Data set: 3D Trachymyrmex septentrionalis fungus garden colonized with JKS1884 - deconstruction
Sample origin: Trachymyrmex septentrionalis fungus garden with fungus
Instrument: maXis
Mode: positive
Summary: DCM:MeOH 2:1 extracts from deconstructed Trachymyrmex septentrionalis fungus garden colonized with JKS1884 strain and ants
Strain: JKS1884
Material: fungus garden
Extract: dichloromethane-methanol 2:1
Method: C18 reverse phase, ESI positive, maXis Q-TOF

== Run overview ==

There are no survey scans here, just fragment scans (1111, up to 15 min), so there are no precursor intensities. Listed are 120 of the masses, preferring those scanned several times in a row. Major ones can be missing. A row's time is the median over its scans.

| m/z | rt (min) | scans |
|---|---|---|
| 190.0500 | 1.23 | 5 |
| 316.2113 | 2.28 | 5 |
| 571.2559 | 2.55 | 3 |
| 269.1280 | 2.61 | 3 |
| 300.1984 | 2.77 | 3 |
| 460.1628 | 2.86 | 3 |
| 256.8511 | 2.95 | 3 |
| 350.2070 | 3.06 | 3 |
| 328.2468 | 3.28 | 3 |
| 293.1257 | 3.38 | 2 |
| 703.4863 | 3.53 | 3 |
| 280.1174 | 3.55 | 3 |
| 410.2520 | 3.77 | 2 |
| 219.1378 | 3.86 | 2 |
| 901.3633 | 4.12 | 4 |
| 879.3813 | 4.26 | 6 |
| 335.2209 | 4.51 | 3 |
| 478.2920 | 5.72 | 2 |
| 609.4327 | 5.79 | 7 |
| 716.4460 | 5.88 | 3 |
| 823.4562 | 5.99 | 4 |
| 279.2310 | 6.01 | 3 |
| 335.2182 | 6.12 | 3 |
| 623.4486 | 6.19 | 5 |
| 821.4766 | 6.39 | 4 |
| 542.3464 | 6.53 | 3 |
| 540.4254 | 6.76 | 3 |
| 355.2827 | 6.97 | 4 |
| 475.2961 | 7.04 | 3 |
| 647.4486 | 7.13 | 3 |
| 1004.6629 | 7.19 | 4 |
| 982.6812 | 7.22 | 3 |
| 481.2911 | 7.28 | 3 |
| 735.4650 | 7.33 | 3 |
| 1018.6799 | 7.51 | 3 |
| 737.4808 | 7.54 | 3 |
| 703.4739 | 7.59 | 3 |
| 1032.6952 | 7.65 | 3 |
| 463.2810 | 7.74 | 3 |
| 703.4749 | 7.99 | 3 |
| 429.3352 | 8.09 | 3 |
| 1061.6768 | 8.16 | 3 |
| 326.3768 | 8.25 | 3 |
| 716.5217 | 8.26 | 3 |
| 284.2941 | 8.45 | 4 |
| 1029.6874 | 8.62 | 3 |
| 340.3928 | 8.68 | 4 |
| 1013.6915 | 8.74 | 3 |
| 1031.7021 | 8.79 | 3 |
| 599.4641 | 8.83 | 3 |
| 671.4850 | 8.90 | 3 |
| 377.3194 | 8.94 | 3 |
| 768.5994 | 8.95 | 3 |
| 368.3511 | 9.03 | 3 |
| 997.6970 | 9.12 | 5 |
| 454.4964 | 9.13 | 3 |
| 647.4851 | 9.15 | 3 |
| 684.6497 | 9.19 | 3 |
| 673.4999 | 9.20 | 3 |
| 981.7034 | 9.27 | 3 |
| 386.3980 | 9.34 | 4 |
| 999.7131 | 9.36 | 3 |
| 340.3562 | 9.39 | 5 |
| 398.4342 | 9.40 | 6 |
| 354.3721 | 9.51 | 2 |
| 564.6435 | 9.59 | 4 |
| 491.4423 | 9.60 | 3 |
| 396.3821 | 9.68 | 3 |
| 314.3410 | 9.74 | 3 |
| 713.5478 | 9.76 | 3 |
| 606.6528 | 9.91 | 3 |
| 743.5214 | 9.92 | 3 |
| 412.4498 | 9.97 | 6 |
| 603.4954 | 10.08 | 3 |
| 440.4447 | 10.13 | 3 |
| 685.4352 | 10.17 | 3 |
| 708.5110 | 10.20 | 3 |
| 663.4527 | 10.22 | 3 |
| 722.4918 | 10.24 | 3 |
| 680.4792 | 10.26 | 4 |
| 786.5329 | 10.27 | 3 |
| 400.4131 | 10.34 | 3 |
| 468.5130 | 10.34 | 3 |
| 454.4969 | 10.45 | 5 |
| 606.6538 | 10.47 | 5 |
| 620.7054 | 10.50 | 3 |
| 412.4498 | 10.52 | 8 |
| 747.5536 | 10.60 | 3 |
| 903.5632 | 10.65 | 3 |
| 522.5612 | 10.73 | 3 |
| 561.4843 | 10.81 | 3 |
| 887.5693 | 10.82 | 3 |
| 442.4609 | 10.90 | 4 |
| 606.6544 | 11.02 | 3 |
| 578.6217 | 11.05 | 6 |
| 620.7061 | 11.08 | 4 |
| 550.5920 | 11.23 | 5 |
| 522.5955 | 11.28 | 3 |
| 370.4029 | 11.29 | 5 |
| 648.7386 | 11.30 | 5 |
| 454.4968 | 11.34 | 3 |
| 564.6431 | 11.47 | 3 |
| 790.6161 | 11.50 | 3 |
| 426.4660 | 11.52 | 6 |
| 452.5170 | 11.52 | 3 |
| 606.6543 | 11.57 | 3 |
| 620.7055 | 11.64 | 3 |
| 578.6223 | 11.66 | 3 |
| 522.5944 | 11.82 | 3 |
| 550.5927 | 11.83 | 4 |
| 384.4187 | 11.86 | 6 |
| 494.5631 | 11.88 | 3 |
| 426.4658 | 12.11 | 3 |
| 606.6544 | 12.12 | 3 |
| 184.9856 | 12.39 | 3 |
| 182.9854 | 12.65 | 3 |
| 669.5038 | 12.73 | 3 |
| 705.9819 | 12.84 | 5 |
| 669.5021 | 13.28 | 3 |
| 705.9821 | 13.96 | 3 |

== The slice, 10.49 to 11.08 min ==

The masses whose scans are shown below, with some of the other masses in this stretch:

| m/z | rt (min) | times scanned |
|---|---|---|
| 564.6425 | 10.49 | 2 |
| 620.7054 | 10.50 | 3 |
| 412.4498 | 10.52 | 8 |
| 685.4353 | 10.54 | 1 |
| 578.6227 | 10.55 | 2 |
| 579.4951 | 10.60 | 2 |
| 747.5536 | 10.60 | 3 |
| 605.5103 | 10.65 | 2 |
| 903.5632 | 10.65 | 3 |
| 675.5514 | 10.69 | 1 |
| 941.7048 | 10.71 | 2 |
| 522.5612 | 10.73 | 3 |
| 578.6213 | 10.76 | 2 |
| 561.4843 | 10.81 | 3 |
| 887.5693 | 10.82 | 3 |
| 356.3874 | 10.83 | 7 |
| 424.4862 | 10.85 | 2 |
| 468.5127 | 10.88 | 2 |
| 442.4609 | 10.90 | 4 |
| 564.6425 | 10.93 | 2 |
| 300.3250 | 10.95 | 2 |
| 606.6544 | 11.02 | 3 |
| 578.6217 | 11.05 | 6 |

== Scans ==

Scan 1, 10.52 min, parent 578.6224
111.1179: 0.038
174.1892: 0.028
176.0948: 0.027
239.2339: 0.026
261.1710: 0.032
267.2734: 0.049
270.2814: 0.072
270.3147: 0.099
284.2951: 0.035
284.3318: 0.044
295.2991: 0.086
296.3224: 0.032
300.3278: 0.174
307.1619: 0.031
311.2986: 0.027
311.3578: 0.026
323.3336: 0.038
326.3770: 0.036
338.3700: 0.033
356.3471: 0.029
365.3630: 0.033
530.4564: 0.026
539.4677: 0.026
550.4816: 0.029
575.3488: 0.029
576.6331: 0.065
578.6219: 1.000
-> Tentative composition C39H80NO+.

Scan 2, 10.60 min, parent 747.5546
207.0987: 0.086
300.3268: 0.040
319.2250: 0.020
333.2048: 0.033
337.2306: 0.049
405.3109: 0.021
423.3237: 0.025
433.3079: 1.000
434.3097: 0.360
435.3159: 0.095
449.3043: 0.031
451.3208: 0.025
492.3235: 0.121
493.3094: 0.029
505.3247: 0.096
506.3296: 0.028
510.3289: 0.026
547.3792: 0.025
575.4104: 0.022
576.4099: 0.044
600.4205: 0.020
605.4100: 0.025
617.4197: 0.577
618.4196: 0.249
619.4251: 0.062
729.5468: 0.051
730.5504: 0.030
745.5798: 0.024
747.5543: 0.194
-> Tentative formulas, best first: C40H81N2O6P2+, score 0.21.

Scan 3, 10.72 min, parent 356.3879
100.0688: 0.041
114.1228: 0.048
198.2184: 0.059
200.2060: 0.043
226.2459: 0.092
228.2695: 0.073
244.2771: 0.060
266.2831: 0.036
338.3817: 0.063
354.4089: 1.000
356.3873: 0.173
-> Tentative composition C23H50NO+. Possibly formed in the source. Some main peaks are unassigned, so the spectrum may be mixed.

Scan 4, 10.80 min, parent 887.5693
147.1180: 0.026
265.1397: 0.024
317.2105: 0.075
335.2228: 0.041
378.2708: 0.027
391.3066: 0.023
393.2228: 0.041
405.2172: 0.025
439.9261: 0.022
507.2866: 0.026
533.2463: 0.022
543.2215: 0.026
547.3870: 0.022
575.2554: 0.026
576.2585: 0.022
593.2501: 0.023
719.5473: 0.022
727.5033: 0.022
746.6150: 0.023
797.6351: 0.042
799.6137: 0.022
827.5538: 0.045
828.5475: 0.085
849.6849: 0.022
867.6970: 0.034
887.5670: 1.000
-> Tentative composition C55H75N4O6+. A better scan would help confirm this.
Annotated peaks:
887.5670 C55H75N4O6+ precursor
828.5475 C54H72N2O5+•
827.5538 C53H71N4O4+
575.2554 C36H35N2O5+
547.3870 C30H51N4O5+
543.2215 C36H31O5+
533.2463 C34H33N2O4+
507.2866 C30H39N2O5+
405.2172 C25H29N2O3+
393.2228 C29H29O+
265.1397 C10H21N2O6+
147.1180 C11H15+

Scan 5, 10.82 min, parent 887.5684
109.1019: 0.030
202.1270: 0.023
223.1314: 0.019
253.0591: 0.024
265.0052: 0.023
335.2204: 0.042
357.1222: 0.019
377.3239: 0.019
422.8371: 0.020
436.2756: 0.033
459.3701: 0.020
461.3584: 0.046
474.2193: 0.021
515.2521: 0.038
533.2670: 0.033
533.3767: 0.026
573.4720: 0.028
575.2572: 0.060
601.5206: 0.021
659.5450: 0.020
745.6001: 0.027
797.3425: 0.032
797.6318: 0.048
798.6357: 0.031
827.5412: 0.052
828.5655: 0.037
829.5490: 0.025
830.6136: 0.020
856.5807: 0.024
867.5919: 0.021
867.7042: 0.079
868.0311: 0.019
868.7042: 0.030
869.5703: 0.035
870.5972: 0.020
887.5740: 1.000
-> Tentative composition C55H75N4O6+. A better scan would help confirm this.

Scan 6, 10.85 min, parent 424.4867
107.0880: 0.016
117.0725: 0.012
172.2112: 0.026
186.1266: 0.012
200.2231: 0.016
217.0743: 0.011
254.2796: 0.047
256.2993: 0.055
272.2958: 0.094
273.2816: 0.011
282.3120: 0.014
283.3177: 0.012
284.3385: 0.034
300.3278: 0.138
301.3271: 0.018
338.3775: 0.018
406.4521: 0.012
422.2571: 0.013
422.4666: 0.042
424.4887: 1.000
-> Tentative composition C29H62N+. A better scan would help confirm this.

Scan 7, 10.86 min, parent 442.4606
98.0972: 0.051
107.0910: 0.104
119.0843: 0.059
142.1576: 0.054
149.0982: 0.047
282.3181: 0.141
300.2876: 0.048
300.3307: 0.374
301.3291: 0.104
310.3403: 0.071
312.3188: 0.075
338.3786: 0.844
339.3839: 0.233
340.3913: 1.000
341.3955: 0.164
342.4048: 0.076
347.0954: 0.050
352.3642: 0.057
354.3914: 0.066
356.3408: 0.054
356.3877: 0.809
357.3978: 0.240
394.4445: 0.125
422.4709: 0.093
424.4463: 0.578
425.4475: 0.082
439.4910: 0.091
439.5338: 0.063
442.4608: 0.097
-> Tentative composition C28H60NO2+. A better scan would help confirm this.

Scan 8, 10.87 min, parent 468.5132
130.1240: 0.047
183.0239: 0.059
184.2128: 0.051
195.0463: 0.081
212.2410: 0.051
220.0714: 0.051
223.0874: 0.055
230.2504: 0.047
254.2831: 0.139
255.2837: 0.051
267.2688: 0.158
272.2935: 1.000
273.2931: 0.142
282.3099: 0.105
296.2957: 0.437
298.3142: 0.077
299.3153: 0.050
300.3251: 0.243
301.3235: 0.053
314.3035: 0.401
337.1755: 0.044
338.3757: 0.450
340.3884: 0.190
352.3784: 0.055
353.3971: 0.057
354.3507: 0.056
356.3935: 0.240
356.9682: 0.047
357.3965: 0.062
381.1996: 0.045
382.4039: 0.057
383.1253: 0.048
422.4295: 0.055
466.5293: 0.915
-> Tentative composition C31H66NO+. A better scan would help confirm this. Some main peaks are unassigned, so the spectrum may be mixed.

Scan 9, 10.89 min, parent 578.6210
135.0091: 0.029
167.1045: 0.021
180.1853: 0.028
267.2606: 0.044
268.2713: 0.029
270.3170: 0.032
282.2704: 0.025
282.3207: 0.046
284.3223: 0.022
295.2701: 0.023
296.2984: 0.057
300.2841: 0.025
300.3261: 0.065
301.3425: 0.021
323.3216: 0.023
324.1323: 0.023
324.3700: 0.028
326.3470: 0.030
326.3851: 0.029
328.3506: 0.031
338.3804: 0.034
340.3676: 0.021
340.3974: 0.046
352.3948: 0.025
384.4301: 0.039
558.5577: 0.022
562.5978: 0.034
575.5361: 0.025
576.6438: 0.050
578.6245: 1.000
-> Tentative composition C39H80NO+. A better scan would help confirm this.

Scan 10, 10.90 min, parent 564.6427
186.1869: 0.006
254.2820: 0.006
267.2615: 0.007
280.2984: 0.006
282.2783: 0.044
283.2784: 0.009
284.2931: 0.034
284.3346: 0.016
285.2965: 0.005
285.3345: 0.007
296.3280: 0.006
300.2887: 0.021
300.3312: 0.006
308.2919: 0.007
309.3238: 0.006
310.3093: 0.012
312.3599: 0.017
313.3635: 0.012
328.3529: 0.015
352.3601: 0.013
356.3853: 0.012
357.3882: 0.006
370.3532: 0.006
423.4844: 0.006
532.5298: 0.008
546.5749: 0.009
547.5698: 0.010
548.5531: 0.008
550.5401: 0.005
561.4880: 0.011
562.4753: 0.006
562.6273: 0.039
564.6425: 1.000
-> Tentative composition C39H82N+. A better scan would help confirm this.

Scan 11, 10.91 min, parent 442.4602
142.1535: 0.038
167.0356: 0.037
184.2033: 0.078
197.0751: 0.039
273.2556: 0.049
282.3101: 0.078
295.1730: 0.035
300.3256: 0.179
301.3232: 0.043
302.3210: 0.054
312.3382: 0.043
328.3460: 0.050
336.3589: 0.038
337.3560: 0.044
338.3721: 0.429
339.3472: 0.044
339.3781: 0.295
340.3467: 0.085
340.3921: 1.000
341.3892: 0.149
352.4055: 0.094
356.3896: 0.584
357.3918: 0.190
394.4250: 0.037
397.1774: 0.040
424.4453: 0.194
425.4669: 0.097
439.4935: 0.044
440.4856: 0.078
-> Tentative composition C28H60NO2+. A better scan would help confirm this.

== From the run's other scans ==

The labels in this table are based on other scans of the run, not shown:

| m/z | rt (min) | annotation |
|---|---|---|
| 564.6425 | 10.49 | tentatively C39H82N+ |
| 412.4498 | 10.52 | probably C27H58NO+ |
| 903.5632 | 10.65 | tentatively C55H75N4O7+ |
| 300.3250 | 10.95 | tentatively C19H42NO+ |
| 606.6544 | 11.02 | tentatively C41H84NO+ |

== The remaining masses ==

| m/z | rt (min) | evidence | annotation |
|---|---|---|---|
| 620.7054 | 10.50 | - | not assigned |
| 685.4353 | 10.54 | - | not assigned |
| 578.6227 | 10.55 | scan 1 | tentatively C39H80NO+ |
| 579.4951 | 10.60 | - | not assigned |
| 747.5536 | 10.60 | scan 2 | not assigned |
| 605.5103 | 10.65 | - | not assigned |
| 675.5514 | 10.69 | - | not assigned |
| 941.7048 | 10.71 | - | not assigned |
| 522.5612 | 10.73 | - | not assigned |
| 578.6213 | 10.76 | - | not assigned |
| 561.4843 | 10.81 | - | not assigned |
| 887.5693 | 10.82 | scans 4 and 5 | tentatively C55H75N4O6+ |
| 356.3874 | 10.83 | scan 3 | tentatively C23H50NO+ (the spectrum may be mixed) |
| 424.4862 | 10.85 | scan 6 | tentatively C29H62N+ |
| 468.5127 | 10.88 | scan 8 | tentatively C31H66NO+ (the spectrum may be mixed) |
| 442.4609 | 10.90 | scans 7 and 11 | tentatively C28H60NO2+ |
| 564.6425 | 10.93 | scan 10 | tentatively C39H82N+ |
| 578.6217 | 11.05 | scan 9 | tentatively C39H80NO+ |